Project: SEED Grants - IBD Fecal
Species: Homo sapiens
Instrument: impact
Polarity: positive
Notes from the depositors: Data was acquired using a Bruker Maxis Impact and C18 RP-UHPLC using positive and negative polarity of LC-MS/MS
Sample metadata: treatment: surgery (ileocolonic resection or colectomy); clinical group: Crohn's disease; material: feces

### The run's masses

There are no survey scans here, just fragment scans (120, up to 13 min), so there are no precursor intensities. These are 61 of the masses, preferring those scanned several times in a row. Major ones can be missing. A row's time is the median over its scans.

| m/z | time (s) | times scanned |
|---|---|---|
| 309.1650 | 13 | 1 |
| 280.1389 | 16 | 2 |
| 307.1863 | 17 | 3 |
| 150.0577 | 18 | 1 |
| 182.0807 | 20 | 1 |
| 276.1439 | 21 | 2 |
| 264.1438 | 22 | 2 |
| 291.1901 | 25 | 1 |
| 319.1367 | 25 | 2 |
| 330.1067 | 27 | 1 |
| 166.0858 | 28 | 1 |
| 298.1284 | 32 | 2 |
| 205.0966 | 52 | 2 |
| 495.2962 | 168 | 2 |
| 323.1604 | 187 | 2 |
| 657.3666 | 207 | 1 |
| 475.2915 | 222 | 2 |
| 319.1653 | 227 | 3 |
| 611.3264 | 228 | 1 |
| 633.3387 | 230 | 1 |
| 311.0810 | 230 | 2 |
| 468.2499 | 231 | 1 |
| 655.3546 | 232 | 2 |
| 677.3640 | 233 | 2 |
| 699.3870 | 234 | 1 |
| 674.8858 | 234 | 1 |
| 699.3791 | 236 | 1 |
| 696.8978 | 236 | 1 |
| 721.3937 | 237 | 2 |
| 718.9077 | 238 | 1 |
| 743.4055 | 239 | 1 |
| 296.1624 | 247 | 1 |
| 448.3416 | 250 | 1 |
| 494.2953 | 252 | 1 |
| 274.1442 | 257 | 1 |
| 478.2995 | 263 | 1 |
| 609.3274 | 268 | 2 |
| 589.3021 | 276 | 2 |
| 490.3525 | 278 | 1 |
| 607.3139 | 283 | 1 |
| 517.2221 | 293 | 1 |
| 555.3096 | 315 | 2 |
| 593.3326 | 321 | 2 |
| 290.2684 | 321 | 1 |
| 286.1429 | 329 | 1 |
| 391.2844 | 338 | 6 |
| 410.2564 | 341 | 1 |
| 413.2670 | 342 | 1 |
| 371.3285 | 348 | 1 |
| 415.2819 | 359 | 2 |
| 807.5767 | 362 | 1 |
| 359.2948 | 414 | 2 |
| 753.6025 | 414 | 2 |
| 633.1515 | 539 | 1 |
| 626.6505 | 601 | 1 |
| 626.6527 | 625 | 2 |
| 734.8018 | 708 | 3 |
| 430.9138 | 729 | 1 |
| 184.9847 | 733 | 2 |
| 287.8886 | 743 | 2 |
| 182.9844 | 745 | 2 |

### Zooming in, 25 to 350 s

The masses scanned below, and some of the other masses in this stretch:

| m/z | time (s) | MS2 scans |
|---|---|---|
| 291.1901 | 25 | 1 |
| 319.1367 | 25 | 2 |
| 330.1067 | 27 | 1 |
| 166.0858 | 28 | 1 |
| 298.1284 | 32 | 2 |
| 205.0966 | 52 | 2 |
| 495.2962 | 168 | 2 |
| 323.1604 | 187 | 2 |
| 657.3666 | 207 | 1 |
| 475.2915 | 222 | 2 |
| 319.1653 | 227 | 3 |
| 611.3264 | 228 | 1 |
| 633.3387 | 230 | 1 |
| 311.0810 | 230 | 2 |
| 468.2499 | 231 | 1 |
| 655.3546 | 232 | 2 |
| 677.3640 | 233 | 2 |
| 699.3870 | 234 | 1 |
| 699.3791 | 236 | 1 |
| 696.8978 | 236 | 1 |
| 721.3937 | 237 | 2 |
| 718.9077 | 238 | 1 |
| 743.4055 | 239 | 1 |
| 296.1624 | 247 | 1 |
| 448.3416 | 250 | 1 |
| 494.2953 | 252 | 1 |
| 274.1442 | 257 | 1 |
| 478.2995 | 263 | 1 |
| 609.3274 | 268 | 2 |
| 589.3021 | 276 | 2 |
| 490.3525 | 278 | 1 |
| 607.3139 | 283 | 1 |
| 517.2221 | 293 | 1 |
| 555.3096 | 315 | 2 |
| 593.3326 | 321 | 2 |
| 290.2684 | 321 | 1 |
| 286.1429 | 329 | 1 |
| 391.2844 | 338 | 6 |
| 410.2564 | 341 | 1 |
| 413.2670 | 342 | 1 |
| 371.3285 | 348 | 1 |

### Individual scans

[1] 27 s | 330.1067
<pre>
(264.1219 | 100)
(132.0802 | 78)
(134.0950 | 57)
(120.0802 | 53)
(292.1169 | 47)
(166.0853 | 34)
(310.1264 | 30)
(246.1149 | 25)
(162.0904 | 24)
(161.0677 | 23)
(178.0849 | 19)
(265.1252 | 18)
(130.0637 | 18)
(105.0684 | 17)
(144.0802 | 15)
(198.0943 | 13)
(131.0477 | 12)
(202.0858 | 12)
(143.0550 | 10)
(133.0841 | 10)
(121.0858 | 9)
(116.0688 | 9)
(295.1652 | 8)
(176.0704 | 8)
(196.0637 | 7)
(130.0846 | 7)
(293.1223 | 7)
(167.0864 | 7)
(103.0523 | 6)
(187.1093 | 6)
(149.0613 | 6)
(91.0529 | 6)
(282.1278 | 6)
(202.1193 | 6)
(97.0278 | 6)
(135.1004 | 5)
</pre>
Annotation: By mass alone: 144.0802 C10H10N+, 134.0950 C9H12N+, 132.0802 C9H10N+, 130.0637 C9H8N+, 120.0802 C8H10N+. Commonly read as 130.0637 (indole methylene), 120.0802 (phenylalanine immonium), though other structures fit.

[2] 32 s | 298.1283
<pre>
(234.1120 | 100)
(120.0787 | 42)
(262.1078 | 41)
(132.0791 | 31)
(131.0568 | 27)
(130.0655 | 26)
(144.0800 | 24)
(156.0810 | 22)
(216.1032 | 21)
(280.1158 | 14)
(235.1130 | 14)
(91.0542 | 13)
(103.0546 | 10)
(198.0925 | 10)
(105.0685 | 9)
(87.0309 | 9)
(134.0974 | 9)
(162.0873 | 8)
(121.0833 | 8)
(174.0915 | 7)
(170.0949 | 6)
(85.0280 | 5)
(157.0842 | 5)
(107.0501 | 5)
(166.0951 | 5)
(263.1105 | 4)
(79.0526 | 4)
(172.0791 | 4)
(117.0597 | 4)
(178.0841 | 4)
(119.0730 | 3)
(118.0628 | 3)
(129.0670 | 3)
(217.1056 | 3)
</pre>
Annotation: Precursor loses H2O to 280.1158, CH2O2 + H2O to 234.1120. Best ion formula, uncertain: C14H20NO6+. This ion alone may not settle the call. Confidence 0.63.

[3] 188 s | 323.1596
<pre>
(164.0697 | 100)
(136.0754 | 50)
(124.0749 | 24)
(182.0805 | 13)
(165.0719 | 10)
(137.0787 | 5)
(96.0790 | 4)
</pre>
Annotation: Fragments: 164.0697 C9H10NO2+, 136.0754 C8H10NO+. Best ion formula, uncertain: C16H23N2O5+. Confidence 0.51.

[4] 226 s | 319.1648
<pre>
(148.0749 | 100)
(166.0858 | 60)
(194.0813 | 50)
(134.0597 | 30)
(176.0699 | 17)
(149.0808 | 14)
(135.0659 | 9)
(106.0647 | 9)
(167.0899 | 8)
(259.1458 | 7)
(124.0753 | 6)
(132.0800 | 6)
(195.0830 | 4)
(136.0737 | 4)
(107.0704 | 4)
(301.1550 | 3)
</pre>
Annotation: Likely formula C17H22N2O4 ([M+H]+, ion C17H23N2O4+). Confidence 0.88.

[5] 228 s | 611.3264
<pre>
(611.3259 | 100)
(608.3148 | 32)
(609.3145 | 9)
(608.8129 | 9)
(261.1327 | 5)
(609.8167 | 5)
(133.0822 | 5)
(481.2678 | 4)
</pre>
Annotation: Best ion formula, uncertain: C33H45N4O7+. The selected precursor is its M+2 isotope peak.

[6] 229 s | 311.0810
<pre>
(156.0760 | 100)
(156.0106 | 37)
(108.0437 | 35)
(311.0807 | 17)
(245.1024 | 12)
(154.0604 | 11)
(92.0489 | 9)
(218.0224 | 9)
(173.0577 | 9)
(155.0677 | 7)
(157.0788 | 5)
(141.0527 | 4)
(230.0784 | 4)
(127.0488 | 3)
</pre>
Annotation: [M+H]+ of C12H14N4O4S, probably Sulfadimethoxine, COc1cc(NS(=O)(=O)c2ccc(N)cc2)nc(OC)n1. Confidence 0.79.
Candidates for C12H14N4O4S [M+H]+, with the chance of each:
  Sulfadimethoxine, COc1cc(NS(=O)(=O)c2ccc(N)cc2)nc(OC)n1 79%
  sulphamoprine, COc1cc(OC)nc(NS(=O)(=O)c2ccc(N)cc2)n1 9%
  Sulfadoxine, COc1ncnc(NS(=O)(=O)c2ccc(N)cc2)c1OC 5%
  other 7%

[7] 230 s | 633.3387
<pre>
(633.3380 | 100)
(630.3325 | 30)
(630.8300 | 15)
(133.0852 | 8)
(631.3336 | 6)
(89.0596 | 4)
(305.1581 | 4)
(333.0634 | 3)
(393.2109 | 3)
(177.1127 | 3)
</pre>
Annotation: By mass alone: 133.0852 C6H13O3+, 89.0596 C4H9O2+. Commonly read as 133.0852 (polyethylene glycol unit), though other structures fit.

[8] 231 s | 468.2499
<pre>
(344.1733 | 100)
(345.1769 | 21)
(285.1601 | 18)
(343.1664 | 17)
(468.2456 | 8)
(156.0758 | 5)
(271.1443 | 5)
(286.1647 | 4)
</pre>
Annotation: The ion is C26H34N3O5+. May be an in-source fragment.

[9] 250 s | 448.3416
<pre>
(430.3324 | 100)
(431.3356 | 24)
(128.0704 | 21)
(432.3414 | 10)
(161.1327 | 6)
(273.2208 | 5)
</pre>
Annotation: The ion is C27H46NO4+. A better scan would help confirm this.

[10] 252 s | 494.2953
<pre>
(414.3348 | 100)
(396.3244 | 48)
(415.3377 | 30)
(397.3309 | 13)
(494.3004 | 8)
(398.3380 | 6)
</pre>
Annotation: Precursor loses SO3 to 414.3348. Peaks explained: 414.3348 C27H44NO2+, 398.3380 C27H44NO+, 396.3244 C27H42NO+. Likely formula C27H43NO5S ([M+H]+, ion C27H44NO5S+). Confidence 0.81.

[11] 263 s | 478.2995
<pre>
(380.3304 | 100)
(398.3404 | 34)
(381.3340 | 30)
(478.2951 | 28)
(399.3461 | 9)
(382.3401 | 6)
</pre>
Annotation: Precursor loses SO3 to 398.3404. Best ion formula, uncertain: C27H44NO4S+. Confidence 0.63. Likely class: Steroids and steroid derivatives.

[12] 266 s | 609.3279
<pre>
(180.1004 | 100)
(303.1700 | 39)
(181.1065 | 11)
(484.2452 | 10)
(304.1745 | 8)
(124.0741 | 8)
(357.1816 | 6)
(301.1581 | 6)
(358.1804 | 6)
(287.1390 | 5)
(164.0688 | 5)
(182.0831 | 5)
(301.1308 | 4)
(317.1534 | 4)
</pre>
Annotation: Likely formula C33H44N4O7 ([M+H]+, ion C33H45N4O7+). Confidence 0.87.

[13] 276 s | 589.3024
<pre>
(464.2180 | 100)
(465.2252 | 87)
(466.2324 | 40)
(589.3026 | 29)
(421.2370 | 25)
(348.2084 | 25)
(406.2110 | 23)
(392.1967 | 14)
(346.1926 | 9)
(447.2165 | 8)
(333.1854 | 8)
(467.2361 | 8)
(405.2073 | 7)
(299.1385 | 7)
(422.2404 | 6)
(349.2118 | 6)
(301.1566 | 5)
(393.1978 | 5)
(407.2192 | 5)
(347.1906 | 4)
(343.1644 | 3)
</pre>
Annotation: Likely formula C33H40N4O6 ([M+H]+, ion C33H41N4O6+). Confidence 0.87.
Candidates for C33H40N4O6 [M+H]+, with the chance of each:
  CC=C1C(=CC2=NC(=Cc3[nH]c(CC4NC(=O)C(CC)=C4C)c(C)c3CCC(=O)O)C(CCC(=O)O)=C2C)NC(=O)C1C (in silico) 13%
  other 87%

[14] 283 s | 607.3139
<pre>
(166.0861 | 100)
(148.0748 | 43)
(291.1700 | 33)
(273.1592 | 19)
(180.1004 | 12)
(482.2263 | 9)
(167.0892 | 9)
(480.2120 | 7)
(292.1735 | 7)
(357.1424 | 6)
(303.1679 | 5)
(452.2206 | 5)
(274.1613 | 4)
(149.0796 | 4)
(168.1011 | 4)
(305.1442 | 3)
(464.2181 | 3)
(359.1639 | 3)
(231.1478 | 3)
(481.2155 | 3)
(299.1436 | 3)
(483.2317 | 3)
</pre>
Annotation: Likely formula C33H42N4O7 ([M+H]+, ion C33H43N4O7+). Confidence 0.72. Likely class: Tetrapyrroles and derivatives.

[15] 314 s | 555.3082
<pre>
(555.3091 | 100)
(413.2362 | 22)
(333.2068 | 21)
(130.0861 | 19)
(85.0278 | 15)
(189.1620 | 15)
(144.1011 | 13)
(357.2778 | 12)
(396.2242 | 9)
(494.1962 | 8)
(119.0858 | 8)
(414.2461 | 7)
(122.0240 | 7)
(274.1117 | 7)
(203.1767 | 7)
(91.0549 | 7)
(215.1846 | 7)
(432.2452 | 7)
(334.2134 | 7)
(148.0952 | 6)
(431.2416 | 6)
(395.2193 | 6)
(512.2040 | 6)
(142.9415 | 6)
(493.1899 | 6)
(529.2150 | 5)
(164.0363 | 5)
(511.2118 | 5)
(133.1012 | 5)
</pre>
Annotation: By mass alone: 148.0952 C6H14NO3+, 144.1011 C7H14NO2+, 133.1012 C10H13+, 130.0861 C6H12NO2+, 85.0278 C4H5O2+.

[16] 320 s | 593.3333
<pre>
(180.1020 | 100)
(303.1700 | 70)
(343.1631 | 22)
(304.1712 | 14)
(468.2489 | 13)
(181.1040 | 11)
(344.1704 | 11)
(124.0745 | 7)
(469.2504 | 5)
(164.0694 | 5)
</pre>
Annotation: Assigned product ions: 343.1631 C19H23N2O4+, 303.1700 C17H23N2O3+, 164.0694 C9H10NO2+, 124.0745 C7H10NO+. The ion is C33H45N4O6+.

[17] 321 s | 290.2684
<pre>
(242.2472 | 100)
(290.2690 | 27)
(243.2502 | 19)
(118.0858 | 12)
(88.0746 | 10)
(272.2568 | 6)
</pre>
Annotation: Likely formula C16H35NO3 ([M+H]+, ion C16H36NO3+). Confidence 0.81.
Candidates for C16H35NO3 [M+H]+, with the chance of each:
  N,N-bis(2-hydroxyethyl)dodecan-1-amine oxide, CCCCCCCCCCCC[N+]([O-])(CCO)CCO 46%
  other 54%

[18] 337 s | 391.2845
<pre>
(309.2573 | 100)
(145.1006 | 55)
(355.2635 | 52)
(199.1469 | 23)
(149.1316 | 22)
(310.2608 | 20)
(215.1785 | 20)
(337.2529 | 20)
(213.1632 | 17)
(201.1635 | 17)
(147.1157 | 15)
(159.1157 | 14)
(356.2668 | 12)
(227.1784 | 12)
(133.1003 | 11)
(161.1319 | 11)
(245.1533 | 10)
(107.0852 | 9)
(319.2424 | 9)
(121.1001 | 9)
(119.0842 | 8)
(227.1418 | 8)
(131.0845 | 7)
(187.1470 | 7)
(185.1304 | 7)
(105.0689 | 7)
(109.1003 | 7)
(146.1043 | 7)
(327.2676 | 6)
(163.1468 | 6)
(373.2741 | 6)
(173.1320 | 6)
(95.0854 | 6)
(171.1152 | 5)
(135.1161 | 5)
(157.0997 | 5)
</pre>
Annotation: Assigned ions: 309.2573 C23H33+, 215.1785 C16H23+, 213.1632 C16H21+, 199.1469 C15H19+, 149.1316 C11H17+, 145.1006 C11H13+. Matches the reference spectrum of 12-Ketolithocholic acid. Formula C24H38O4, ion [M+H]+, structure CC(CCC(=O)O)C1CCC2C3CCC4CC(O)CCC4(C)C3CC(=O)C12C.

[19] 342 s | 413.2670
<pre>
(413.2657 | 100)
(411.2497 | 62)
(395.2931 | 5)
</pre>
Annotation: Elutes with scan 18, and together they fit one molecule, C24H38O4, as [M+H]+ there and [M+Na]+ here. So this ion is probably C24H38NaO4+.

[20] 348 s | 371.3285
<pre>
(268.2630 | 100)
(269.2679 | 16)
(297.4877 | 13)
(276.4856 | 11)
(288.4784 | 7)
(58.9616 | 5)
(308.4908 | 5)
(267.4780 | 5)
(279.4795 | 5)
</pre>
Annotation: Best ion formula, uncertain: C21H43N2O3+. A better scan would help confirm this. Confidence 0.89.

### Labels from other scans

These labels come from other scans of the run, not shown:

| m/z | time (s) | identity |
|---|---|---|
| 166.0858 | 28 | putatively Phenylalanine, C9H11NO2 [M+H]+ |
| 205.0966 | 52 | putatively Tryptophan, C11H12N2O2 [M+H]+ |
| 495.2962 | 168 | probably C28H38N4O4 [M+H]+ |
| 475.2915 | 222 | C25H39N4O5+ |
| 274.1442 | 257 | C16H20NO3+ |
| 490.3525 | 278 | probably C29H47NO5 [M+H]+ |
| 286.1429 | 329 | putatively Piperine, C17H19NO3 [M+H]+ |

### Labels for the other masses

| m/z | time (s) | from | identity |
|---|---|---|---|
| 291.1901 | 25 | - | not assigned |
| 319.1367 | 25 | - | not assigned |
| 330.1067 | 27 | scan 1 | not assigned |
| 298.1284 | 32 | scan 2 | tentatively C14H20NO6+ |
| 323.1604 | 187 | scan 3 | tentatively C16H23N2O5+ |
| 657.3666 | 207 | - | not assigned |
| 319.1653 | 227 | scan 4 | probably C17H22N2O4 [M+H]+ |
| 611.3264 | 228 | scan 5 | perhaps an isotope peak of C33H45N4O7+ |
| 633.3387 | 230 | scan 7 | not assigned |
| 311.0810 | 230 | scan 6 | likely Sulfadimethoxine, C12H14N4O4S [M+H]+, often an added standard |
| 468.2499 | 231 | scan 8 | probably C26H34N3O5+ |
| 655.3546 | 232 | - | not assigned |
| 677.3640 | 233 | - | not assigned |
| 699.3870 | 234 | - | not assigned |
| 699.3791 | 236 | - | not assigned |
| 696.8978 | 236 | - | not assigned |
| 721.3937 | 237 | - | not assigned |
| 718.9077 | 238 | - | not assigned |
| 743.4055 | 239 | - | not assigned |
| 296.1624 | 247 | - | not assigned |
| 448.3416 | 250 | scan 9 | probably C27H46NO4+ |
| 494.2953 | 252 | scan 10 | probably C27H43NO5S [M+H]+ |
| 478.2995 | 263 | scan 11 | tentatively C27H44NO4S+ |
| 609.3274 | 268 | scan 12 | probably C33H44N4O7 [M+H]+ |
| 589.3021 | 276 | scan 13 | probably C33H40N4O6 [M+H]+ |
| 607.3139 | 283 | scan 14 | probably C33H42N4O7 [M+H]+ |
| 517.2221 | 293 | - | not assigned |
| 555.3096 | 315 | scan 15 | not assigned |
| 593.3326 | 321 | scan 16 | probably C33H45N4O6+ |
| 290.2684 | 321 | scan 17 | probably C16H35NO3 [M+H]+ |
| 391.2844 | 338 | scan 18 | putatively 12-Ketolithocholic acid, C24H38O4 [M+H]+ |
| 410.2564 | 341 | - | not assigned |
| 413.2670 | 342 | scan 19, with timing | probably [M+Na]+ of the molecule that gives 391.2844 (putatively 12-Ketolithocholic acid) |
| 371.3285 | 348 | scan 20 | tentatively C21H43N2O3+ |

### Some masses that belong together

- At 338 s, 2 masses probably come from one molecule, putatively 12-Ketolithocholic acid (C24H38O4): 391.2844 [M+H]+ and 413.2670 [M+Na]+.